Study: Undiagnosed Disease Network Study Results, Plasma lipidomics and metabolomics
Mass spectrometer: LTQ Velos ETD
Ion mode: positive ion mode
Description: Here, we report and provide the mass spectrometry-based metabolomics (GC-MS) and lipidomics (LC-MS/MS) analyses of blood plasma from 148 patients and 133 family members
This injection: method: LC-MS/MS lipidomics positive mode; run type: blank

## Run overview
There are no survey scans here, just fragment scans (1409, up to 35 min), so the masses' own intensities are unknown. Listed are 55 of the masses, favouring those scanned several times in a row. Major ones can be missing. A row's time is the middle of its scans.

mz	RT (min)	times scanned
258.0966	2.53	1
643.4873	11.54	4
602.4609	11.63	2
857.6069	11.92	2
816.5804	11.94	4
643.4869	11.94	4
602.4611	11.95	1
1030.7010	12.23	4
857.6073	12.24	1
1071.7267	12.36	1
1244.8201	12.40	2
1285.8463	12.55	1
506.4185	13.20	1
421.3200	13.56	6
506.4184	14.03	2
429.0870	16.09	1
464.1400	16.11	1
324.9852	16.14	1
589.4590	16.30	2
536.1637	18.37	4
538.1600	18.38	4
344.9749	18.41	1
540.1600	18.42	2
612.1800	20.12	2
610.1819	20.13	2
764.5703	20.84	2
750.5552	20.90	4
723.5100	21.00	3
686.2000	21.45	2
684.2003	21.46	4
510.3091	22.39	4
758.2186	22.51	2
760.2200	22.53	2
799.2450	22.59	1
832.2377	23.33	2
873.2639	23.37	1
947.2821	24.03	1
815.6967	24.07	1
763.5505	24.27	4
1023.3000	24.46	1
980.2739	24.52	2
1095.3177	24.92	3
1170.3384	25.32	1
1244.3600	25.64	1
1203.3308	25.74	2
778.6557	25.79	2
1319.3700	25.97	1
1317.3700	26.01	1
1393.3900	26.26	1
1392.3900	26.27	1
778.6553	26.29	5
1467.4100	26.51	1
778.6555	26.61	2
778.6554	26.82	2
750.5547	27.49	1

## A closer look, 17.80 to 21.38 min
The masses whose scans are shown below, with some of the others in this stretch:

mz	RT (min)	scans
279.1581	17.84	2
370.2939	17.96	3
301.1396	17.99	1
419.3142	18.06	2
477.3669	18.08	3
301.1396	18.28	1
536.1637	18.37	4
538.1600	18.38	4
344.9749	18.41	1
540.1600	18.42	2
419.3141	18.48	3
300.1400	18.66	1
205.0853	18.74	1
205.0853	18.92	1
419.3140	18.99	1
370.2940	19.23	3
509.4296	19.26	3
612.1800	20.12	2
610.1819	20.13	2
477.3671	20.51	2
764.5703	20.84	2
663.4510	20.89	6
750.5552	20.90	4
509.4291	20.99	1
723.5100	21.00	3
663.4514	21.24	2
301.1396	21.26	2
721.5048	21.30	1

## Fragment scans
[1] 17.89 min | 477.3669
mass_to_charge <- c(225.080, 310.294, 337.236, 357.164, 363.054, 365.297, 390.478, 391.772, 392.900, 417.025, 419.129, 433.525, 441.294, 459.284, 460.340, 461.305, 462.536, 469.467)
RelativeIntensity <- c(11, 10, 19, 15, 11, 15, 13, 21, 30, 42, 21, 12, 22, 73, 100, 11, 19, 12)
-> Tentative composition C28H49N2O4+.

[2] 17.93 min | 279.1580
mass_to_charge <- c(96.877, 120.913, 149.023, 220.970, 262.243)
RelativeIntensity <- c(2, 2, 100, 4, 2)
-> C16H23O4+; most likely C16H22O4 as [M+H]+. No structure assigned. (p = 0.76).
Ranked candidates for C16H22O4 [M+H]+: Diisobutyl phthalate, CC(C)COC(=O)c1ccccc1C(=O)OCC(C)C 0.26; Octyl hydrogen phthalate, CCCCCCCCOC(=O)c1ccccc1C(=O)O 0.07; Dibutyl phthalate, CCCCOC(=O)c1ccccc1C(=O)OCCCC 0.07; not listed 0.60
Peaks: 149.023 C8H5O3+

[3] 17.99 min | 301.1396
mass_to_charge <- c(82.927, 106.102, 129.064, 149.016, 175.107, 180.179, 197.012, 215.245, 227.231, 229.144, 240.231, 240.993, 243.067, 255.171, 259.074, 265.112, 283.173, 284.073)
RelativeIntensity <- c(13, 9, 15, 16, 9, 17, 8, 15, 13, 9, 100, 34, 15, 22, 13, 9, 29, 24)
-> The ion is C16H22NaO4+. Another ion of the same compound would help confirm this.

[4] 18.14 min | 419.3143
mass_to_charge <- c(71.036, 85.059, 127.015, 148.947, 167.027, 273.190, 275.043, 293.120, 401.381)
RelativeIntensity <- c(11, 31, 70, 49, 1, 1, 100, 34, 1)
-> The ion is C26H43O4+. This scan alone may not settle the call. Some main peaks are unassigned, so the spectrum may be mixed.

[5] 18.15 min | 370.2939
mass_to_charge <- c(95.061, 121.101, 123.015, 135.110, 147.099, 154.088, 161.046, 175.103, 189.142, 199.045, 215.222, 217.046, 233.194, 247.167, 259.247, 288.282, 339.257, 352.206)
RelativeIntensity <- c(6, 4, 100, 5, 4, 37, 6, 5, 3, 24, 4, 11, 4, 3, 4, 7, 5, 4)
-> Tentative composition C21H40NO4+. Some main peaks are unassigned, so the spectrum may be mixed.

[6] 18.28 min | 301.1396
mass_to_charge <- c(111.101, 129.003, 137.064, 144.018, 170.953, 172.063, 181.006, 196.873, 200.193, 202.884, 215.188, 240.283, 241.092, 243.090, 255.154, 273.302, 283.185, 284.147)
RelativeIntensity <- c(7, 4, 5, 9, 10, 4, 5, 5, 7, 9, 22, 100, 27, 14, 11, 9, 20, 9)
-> The ion is C16H22NaO4+. Another ion of the same compound would help confirm this.

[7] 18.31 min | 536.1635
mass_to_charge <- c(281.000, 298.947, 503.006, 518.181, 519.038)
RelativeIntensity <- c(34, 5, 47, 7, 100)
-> Reads as siloxane background ion. This scan alone may not settle the call. (p = 0.93)

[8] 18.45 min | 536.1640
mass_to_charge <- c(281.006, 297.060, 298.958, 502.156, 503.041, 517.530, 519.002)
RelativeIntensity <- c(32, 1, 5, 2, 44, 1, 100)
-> Reads as siloxane background ion. This scan alone may not settle the call. (p = 0.93)

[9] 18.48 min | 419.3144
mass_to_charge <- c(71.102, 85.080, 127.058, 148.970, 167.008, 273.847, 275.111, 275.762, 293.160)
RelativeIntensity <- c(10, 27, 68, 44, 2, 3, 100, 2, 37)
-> Tentative composition C26H43O4+. This scan alone may not settle the call. Some main peaks are unassigned, so the spectrum may be mixed.

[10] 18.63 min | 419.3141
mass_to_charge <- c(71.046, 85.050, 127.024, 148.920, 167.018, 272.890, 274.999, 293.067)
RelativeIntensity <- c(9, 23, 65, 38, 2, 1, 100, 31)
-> Tentative composition C26H43O4+. This scan alone may not settle the call. Some main peaks are unassigned, so the spectrum may be mixed.

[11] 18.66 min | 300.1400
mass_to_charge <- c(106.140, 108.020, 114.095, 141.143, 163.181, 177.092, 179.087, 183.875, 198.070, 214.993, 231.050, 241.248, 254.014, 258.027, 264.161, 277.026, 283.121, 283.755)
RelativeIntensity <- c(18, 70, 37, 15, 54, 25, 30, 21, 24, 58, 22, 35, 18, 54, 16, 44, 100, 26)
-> Tentative composition C10H18N7O4+.

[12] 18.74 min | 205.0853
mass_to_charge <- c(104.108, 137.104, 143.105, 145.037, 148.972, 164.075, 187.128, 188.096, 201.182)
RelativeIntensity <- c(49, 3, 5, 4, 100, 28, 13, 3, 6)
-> Tentative composition C12H13O3+. This scan alone may not settle the call. Some main peaks are unassigned, so the spectrum may be mixed.

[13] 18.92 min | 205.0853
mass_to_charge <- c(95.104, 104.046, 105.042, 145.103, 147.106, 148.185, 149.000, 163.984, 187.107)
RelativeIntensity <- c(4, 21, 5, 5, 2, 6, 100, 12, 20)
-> Tentative composition C12H13O3+. This scan alone may not settle the call. Some main peaks are unassigned, so the spectrum may be mixed.

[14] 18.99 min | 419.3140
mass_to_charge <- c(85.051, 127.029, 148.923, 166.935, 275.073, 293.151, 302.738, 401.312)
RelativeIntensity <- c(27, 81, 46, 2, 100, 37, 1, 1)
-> Tentative composition C26H43O4+. This scan alone may not settle the call. Some main peaks are unassigned, so the spectrum may be mixed.

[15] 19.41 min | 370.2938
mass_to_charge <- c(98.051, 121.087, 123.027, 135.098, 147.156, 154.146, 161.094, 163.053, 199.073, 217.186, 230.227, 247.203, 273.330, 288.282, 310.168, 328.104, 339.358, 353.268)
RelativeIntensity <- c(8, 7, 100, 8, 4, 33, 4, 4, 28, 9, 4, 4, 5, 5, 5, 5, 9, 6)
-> Tentative composition C21H40NO4+. This scan alone may not settle the call. Some main peaks are unassigned, so the spectrum may be mixed.

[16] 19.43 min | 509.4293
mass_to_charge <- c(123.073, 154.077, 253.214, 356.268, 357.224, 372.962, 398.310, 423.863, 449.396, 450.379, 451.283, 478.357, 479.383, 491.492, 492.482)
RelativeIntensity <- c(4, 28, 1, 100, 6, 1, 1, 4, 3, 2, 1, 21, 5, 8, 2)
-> Ranked ion formulas (unconfirmed): C30H57N2O4+ 0.37.

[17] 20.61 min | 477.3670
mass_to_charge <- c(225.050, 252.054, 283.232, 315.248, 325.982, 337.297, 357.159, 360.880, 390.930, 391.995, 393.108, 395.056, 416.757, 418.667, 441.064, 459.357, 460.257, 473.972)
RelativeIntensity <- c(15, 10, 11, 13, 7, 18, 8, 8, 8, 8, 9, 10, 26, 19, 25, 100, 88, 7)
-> Tentative composition C28H49N2O4+.

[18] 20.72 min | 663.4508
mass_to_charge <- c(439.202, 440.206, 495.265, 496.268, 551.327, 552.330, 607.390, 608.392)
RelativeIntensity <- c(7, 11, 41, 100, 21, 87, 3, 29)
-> Likely Tris(2,4-di-tert-butylphenyl)phosphate, CC(C)(C)c1ccc(OP(=O)(Oc2ccc(C(C)(C)C)cc2C(C)(C)C)Oc2ccc(C(C)(C)C)cc2C(C)(C)C)c(C(C)(C)C)c1 (C42H63O4P, [M+H]+). Some main peaks are unassigned, so the spectrum may be mixed.

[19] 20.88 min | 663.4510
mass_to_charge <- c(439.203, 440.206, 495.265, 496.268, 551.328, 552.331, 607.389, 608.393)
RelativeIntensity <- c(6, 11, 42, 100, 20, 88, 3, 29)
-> Likely Tris(2,4-di-tert-butylphenyl)phosphate, CC(C)(C)c1ccc(OP(=O)(Oc2ccc(C(C)(C)C)cc2C(C)(C)C)Oc2ccc(C(C)(C)C)cc2C(C)(C)C)c(C(C)(C)C)c1 (C42H63O4P, [M+H]+). Some main peaks are unassigned, so the spectrum may be mixed.

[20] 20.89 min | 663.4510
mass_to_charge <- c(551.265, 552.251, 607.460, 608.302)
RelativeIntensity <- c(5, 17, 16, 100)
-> The ion is C42H64O4P+. This scan alone may not settle the call. Some main peaks are unassigned, so the spectrum may be mixed.

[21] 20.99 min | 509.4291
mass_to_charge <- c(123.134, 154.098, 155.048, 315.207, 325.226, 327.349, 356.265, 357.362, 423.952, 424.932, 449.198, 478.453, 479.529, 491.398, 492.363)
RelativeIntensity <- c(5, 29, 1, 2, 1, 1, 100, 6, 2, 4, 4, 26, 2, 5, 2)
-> Ranked ion formulas (unconfirmed): C30H57N2O4+ 0.10.

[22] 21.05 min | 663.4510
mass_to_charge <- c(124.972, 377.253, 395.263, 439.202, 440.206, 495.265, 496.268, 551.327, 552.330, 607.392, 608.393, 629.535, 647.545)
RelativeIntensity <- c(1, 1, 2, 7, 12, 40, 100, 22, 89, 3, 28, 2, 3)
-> Likely Tris(2,4-di-tert-butylphenyl)phosphate, CC(C)(C)c1ccc(OP(=O)(Oc2ccc(C(C)(C)C)cc2C(C)(C)C)Oc2ccc(C(C)(C)C)cc2C(C)(C)C)c(C(C)(C)C)c1 (C42H63O4P, [M+H]+). Some main peaks are unassigned, so the spectrum may be mixed.

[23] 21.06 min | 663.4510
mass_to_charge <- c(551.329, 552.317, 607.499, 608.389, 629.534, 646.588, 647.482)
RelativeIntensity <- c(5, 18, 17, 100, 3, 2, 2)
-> The ion is C42H64O4P+. This scan alone may not settle the call. Some main peaks are unassigned, so the spectrum may be mixed.

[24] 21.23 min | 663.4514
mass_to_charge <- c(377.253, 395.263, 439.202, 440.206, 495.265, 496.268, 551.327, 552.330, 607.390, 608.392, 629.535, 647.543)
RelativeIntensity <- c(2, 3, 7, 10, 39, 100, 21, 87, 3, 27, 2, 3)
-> Likely Tris(2,4-di-tert-butylphenyl)phosphate, CC(C)(C)c1ccc(OP(=O)(Oc2ccc(C(C)(C)C)cc2C(C)(C)C)Oc2ccc(C(C)(C)C)cc2C(C)(C)C)c(C(C)(C)C)c1 (C42H63O4P, [M+H]+). Some main peaks are unassigned, so the spectrum may be mixed.

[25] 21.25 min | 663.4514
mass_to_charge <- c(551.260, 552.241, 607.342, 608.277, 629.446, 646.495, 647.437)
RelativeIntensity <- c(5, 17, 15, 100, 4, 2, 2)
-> The ion is C42H64O4P+. This scan alone may not settle the call. Some main peaks are unassigned, so the spectrum may be mixed.

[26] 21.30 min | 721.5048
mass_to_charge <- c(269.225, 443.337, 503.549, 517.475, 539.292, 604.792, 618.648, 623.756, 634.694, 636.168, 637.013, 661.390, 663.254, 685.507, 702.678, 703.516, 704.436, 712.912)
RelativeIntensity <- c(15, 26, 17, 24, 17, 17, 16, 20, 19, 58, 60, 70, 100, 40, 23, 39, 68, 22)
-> Tentative composition C38H73O12+. This scan alone may not settle the call.

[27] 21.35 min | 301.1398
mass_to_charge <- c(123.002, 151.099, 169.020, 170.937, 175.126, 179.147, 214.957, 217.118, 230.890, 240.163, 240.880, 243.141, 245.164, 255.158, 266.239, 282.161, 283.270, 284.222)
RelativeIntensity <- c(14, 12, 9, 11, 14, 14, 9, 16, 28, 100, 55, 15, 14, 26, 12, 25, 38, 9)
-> Tentative composition C16H22NaO4+. Another ion of the same compound would help confirm this.

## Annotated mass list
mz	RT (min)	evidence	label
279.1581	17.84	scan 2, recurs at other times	probably C16H22O4 [M+H]+ (perhaps background, or a peak's tail)
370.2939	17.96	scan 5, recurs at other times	tentatively C21H40NO4+ (the spectrum may be mixed) (perhaps background, or a peak's tail)
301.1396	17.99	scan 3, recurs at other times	probably C16H22NaO4+ (perhaps background, or a peak's tail)
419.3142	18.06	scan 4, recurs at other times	probably C26H43O4+ (the spectrum may be mixed) (perhaps background, or a peak's tail)
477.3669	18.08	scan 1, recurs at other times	tentatively C28H49N2O4+ (perhaps background, or a peak's tail)
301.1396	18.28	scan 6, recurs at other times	probably C16H22NaO4+ (perhaps background, or a peak's tail)
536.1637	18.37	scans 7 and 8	probably a siloxane background ion
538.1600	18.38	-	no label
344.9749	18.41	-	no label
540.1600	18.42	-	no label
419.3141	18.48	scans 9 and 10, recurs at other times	tentatively C26H43O4+ (the spectrum may be mixed) (perhaps background, or a peak's tail)
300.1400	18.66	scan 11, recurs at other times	tentatively C10H18N7O4+ (perhaps background, or a peak's tail)
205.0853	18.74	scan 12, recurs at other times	tentatively C12H13O3+ (the spectrum may be mixed) (perhaps background, or a peak's tail)
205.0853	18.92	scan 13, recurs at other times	tentatively C12H13O3+ (the spectrum may be mixed) (perhaps background, or a peak's tail)
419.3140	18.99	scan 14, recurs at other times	tentatively C26H43O4+ (the spectrum may be mixed) (perhaps background, or a peak's tail)
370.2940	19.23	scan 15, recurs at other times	tentatively C21H40NO4+ (the spectrum may be mixed) (perhaps background, or a peak's tail)
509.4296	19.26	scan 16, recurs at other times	no label (perhaps background, or a peak's tail)
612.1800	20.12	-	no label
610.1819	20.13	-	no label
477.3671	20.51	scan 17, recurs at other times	tentatively C28H49N2O4+ (perhaps background, or a peak's tail)
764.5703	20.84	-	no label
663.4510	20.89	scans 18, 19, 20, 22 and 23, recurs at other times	likely Tris(2,4-di-tert-butylphenyl)phosphate, C42H63O4P [M+H]+ (the spectrum may be mixed), usually a lab contaminant (perhaps background, or a peak's tail)
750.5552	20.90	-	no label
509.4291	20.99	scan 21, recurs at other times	no label (perhaps background, or a peak's tail)
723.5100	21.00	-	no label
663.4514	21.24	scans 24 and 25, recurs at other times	likely Tris(2,4-di-tert-butylphenyl)phosphate, C42H63O4P [M+H]+ (the spectrum may be mixed), usually a lab contaminant (perhaps background, or a peak's tail)
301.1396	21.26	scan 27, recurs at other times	tentatively C16H22NaO4+ (perhaps background, or a peak's tail)
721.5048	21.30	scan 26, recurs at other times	tentatively C38H73O12+ (perhaps background, or a peak's tail)